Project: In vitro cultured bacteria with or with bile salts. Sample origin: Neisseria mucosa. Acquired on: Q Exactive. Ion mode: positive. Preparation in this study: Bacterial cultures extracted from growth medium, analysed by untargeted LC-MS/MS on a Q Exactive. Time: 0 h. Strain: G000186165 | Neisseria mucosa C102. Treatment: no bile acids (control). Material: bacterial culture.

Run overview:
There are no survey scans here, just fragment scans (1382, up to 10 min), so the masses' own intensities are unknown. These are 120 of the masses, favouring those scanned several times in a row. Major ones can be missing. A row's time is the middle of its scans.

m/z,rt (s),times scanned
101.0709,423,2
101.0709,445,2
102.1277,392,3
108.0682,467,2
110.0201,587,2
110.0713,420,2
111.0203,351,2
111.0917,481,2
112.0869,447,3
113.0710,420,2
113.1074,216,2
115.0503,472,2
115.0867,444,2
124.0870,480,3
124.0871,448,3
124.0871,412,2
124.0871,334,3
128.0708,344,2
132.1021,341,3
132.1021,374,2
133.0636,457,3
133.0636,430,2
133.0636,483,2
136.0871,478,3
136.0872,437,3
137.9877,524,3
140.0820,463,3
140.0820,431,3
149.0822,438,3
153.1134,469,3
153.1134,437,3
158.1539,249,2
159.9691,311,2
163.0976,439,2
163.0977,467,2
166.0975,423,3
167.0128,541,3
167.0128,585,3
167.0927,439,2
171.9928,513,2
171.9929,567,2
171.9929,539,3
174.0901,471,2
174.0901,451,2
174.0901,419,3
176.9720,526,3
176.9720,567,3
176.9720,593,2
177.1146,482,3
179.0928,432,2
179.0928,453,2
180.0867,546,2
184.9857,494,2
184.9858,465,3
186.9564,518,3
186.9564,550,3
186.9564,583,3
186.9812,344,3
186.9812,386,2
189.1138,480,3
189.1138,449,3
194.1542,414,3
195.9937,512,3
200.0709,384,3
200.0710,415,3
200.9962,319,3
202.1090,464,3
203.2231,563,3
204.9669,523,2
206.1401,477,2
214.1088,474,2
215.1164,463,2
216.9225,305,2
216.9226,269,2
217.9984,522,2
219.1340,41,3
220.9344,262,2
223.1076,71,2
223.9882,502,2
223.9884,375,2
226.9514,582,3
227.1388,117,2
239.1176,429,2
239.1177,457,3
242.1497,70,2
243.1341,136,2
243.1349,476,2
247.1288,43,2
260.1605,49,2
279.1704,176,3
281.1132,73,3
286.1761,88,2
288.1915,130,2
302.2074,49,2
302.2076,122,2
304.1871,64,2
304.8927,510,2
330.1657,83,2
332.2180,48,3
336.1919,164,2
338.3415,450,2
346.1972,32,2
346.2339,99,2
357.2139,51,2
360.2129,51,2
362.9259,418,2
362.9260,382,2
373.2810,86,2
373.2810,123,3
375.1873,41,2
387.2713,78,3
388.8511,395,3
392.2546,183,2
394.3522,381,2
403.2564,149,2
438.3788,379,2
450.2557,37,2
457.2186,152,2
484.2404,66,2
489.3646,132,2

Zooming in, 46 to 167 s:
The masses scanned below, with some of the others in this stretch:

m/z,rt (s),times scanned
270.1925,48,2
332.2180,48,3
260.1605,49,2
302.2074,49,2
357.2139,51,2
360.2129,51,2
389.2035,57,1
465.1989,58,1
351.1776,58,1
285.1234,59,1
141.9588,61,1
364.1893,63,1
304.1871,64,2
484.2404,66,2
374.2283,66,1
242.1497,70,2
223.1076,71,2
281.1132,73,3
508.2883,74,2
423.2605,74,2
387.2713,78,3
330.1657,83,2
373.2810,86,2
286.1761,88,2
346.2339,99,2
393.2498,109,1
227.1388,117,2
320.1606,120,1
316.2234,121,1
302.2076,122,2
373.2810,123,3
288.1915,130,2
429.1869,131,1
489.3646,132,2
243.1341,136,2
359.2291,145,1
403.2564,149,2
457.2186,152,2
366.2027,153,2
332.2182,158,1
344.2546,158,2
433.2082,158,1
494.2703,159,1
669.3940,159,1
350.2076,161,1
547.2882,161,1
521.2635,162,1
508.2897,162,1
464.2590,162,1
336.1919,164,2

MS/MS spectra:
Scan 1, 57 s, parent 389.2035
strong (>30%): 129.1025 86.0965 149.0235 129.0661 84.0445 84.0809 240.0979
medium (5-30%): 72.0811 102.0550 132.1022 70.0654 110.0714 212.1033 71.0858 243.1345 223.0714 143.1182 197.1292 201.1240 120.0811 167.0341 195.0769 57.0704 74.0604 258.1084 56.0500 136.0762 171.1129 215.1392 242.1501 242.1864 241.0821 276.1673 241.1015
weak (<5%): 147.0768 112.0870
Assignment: Fragment formulas: 129.1025 C6H13N2O+, 86.0965 C5H12N+. Likely formula C16H28N4O7 ([M+H]+, ion C16H29N4O7+).
Chance of each structure for C16H28N4O7 [M+H]+: Gln-Glu-Ile, CCC(C)C(NC(=O)C(CCC(=O)O)NC(=O)C(N)CCC(N)=O)C(=O)O 0.07; Gln-Glu-Leu, CC(C)CC(NC(=O)C(CCC(=O)O)NC(=O)C(N)CCC(N)=O)C(=O)O 0.06; Glu-Gln-Leu, CC(C)CC(NC(=O)C(CCC(N)=O)NC(=O)C(N)CCC(=O)O)C(=O)O 0.03; something else 0.84

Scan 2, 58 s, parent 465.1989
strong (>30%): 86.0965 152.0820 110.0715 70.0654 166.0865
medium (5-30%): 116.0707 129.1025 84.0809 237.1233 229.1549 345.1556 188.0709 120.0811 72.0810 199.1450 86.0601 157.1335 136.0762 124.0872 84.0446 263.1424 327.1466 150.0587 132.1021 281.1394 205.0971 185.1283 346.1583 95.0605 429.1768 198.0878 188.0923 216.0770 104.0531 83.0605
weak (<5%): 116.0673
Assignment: Fragments: 152.0820 C7H10N3O+, 110.0715 C5H8N3+, 86.0965 C5H12N+, 70.0654 C4H8N+. Likely formula C21H28N4O8 ([M+H]+, ion C21H29N4O8+). Class: Carboxylic acids and derivatives.

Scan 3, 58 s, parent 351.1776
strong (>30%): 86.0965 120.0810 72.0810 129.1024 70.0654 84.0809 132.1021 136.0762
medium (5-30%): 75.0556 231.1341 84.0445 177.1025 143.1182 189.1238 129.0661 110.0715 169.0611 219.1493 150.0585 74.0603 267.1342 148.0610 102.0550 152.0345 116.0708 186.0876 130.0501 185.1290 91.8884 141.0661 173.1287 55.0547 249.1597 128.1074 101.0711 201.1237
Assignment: Tentative formulas, best first: C15H23N6O4+, score 0.51. The first would be C15H22N6O4 as [M+H]+. Under C15H23N6O4+: fragment formulas: 129.1024 C6H13N2O+, 120.0810 C8H10N+, 86.0965 C5H12N+, 84.0809 C5H10N+, 72.0810 C4H10N+, 70.0654 C4H8N+. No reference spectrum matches.

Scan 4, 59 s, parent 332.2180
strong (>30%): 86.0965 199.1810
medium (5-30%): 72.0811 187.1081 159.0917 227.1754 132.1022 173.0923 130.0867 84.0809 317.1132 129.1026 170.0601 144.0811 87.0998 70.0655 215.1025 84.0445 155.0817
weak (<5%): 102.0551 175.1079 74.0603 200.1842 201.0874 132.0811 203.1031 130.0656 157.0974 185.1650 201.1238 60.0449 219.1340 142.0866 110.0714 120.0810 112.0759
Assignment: Peaks explained: 199.1810 C11H23N2O+, 86.0965 C5H12N+. [M+H]+ of C15H29N3O5; a weak lead is Leu-Ser-Ile, CCC(C)C(NC(=O)C(CO)NC(=O)C(N)CC(C)C)C(=O)O or something close to it.

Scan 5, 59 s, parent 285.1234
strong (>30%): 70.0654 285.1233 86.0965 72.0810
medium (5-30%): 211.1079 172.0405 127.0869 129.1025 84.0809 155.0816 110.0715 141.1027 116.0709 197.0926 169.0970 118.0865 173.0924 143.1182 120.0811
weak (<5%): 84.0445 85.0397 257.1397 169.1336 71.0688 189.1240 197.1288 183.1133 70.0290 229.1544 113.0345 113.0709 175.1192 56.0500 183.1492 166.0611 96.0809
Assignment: Tentative formulas, best first: C16H17N2O3+, score 0.76. The first would be C16H16N2O3 as [M+H]+. Under C16H17N2O3+: peaks explained: 172.0405 C10H6NO2+, 72.0810 C4H10N+, 70.0654 C4H8N+. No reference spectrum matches.

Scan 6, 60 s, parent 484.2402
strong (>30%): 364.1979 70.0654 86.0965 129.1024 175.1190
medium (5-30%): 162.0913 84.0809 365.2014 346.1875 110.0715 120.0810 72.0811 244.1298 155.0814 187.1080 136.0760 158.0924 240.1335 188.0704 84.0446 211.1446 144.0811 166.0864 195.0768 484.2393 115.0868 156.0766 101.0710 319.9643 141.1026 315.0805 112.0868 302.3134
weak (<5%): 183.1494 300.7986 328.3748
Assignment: Best ion formula, uncertain: C21H34N5O8+. This ion alone may not settle the call.

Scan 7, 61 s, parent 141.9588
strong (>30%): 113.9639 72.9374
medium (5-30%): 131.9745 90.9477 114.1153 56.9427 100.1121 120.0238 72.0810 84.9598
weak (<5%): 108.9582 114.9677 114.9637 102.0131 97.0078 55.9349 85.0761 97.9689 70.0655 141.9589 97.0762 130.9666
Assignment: Likely inorganic or metal-containing ion.

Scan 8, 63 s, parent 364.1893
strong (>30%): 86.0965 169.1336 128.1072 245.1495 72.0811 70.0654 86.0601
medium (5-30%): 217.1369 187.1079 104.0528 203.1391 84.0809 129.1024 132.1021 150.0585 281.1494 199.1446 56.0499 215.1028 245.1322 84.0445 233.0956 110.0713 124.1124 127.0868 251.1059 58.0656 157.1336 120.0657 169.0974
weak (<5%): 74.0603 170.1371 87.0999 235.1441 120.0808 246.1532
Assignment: Likely formula C15H29N3O5S ([M+H]+, ion C15H30N3O5S+). A better scan would help confirm this.

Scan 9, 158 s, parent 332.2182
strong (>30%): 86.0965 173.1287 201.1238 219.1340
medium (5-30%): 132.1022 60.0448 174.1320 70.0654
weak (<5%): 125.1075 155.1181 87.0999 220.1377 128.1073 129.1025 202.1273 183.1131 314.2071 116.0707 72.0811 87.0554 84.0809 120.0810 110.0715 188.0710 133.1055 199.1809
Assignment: Assigned ions: 173.1287 C8H17N2O2+, 86.0965 C5H12N+. Likely formula C15H29N3O5 ([M+H]+, ion C15H30N3O5+).
Chance of each structure for C15H29N3O5 [M+H]+: Ile-Ser-Ile, CCC(C)C(N)C(=O)NC(CO)C(=O)NC(C(=O)O)C(C)CC 0.11; Leu-Ser-Leu, CC(C)CC(N)C(=O)NC(CO)C(=O)NC(CC(C)C)C(=O)O 0.06; Ile-Ser-Leu, CCC(C)C(N)C(=O)NC(CO)C(=O)NC(CC(C)C)C(=O)O 0.04; Leu-Ser-Ile, CCC(C)C(NC(=O)C(CO)NC(=O)C(N)CC(C)C)C(=O)O 0.04; something else 0.75

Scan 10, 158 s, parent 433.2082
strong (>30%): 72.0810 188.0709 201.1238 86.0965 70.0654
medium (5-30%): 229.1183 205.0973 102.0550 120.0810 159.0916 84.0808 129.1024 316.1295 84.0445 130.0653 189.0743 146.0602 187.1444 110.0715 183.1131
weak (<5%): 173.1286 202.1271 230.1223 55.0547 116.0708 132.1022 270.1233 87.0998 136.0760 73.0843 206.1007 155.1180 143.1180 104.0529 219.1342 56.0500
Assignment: Assigned product ions: 229.1183 C10H17N2O4+, 201.1238 C9H17N2O3+, 188.0709 C11H10NO2+, 86.0965 C5H12N+, 72.0810 C4H10N+, 70.0654 C4H8N+. [M+H]+ of C21H28N4O6; a weak lead is CC(C)C(N)C(=O)NC(CCC(=O)O)C(=O)NC(Cc1c[nH]c2ccccc12)C(=O)O or something close to it. Class: Polypeptides.
Chance of each structure for C21H28N4O6 [M+H]+: CC(C)C(N)C(=O)NC(CCC(=O)O)C(=O)NC(Cc1c[nH]c2ccccc12)C(=O)O 0.34; CC(C)C(NC(=O)C(N)CCC(=O)O)C(=O)NC(Cc1c[nH]c2ccccc12)C(=O)O 0.07; something else 0.59

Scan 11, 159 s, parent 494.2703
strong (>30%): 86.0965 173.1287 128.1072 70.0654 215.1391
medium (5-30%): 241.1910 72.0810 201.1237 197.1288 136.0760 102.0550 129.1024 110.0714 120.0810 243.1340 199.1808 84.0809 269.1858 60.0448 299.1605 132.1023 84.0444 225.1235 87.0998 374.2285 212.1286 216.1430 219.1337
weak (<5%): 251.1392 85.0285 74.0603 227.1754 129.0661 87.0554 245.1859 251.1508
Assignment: Fragment formulas: 173.1287 C8H17N2O2+, 128.1072 C7H14NO+, 86.0965 C5H12N+, 70.0654 C4H8N+. Best ion formula, uncertain: C21H40N3O10+.

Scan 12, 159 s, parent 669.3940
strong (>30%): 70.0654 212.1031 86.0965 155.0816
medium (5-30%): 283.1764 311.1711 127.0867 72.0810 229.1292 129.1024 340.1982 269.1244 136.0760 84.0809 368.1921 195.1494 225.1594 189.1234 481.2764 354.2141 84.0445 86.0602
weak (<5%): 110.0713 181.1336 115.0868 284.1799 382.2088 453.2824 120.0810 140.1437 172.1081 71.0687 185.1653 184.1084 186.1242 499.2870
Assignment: Small ions: 155.0816 C7H11N2O2+, 127.0867 C6H11N2O+, 86.0965 C5H12N+, 72.0810 C4H10N+, 70.0654 C4H8N+. No confident formula. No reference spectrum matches.

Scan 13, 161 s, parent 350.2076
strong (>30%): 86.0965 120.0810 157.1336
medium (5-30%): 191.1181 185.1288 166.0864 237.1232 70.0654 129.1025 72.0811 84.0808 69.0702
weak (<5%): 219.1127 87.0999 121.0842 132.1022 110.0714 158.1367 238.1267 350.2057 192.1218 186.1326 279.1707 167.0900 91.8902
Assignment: Fragments: 120.0810 C8H10N+, 86.0965 C5H12N+. Likely formula C18H27N3O4 ([M+H]+, ion C18H28N3O4+).
Chance of each structure for C18H27N3O4 [M+H]+: Ala-Phe-Leu, CC(C)CC(NC(=O)C(Cc1ccccc1)NC(=O)C(C)N)C(=O)O 0.16; Ala-Phe-Ile, CCC(C)C(NC(=O)C(Cc1ccccc1)NC(=O)C(C)N)C(=O)O 0.12; something else 0.72

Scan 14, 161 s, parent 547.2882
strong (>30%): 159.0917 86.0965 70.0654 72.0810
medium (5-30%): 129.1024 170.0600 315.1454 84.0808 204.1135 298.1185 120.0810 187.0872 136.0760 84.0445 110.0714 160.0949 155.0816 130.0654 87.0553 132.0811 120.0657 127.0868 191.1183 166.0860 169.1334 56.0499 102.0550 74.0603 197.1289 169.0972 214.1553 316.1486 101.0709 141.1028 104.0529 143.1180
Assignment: Best ion formula, uncertain: C26H39N6O7+.

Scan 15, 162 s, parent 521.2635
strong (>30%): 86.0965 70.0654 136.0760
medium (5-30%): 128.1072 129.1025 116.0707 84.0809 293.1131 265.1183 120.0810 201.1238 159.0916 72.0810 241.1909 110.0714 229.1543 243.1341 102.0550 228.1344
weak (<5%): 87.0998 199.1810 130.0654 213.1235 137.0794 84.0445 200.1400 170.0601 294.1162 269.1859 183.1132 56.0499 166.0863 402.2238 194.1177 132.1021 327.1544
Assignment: Small ions: 136.0760 C8H10NO+, 129.1025 C6H13N2O+, 128.1072 C7H14NO+, 86.0965 C5H12N+, 70.0654 C4H8N+. No confident formula. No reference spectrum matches.

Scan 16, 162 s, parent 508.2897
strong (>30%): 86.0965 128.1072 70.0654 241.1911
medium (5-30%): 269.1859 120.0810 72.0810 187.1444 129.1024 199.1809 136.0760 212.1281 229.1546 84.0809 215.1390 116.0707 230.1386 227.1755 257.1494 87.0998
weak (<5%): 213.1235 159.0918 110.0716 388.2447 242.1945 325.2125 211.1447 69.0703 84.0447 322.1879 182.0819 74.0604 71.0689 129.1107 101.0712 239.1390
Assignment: Small ions: 128.1072 C7H14NO+, 120.0810 C8H10N+, 86.0965 C5H12N+, 72.0810 C4H10N+, 70.0654 C4H8N+. No confident formula. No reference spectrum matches.

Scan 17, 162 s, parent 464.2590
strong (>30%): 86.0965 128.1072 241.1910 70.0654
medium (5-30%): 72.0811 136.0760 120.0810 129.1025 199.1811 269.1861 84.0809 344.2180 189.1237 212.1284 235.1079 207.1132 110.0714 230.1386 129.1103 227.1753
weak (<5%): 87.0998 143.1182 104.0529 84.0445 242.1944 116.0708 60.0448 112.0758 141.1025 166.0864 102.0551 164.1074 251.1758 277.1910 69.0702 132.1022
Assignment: Best ion formula, uncertain: C23H35N4O6+. The selected precursor is its M+1 isotope peak.

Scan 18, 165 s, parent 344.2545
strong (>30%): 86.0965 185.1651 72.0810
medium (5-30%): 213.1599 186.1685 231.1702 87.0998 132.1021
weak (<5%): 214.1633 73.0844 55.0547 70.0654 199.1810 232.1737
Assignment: Assigned ions: 185.1651 C10H21N2O+, 86.0965 C5H12N+. Likely formula C17H33N3O4 ([M+H]+, ion C17H34N3O4+). Class: Polypeptides.
Chance of each structure for C17H33N3O4 [M+H]+: Val-Ile-Ile, CCC(C)C(NC(=O)C(NC(=O)C(N)C(C)C)C(C)CC)C(=O)O 0.06; Val-Ile-Leu, CCC(C)C(NC(=O)C(N)C(C)C)C(=O)NC(CC(C)C)C(=O)O 0.04; Val-Leu-Ile, CCC(C)C(NC(=O)C(CC(C)C)NC(=O)C(N)C(C)C)C(=O)O 0.03; something else 0.87

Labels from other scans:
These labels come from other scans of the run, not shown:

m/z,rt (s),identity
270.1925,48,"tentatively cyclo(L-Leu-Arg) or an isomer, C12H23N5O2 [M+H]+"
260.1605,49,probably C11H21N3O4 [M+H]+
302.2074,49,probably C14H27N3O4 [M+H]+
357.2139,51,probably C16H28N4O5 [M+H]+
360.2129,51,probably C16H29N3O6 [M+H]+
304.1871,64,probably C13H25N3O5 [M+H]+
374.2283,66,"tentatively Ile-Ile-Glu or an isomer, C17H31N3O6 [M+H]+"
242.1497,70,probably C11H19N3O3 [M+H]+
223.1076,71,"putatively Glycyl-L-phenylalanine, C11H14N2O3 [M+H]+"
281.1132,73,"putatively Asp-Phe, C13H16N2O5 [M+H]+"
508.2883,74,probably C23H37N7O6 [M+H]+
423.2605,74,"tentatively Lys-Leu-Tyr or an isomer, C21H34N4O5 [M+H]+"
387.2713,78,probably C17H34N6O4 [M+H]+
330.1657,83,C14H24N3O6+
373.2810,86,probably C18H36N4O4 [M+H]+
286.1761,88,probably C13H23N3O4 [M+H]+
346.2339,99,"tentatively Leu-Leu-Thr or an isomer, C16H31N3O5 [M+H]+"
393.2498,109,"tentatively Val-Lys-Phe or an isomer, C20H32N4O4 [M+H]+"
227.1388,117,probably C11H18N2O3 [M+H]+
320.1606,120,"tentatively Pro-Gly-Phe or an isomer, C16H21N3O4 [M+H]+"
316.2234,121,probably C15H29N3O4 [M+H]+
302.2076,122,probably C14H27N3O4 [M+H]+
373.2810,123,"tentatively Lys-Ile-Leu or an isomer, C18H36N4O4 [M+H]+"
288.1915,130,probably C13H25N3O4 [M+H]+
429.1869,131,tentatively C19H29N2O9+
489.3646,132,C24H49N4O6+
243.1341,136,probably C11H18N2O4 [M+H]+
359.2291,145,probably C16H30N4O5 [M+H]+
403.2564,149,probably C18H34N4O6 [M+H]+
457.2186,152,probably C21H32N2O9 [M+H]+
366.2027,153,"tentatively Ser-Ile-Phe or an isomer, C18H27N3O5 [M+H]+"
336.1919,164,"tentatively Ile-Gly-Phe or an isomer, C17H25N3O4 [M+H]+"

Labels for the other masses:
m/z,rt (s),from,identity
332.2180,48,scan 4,"tentatively Leu-Ser-Ile or an isomer, C15H29N3O5 [M+H]+"
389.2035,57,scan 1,probably C16H28N4O7 [M+H]+
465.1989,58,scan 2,probably C21H28N4O8 [M+H]+
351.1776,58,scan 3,unassigned
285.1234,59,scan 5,unassigned
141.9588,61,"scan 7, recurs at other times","probably an inorganic or metal-containing ion (perhaps background, or a peak's tail)"
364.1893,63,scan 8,probably C15H29N3O5S [M+H]+
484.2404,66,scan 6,tentatively C21H34N5O8+
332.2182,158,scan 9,probably C15H29N3O5 [M+H]+
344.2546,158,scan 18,probably C17H33N3O4 [M+H]+
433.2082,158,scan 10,"tentatively CC(C)C(N)C(=O)NC(CCC(=O)O)C(=O)NC(Cc1c[nH]c2ccccc12)C(=O)O or an isomer, C21H28N4O6 [M+H]+"
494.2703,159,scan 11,tentatively C21H40N3O10+
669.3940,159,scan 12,unassigned
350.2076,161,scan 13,probably C18H27N3O4 [M+H]+
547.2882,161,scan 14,tentatively C26H39N6O7+
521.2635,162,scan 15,unassigned
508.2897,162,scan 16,unassigned
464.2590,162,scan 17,perhaps an isotope peak of C23H35N4O6+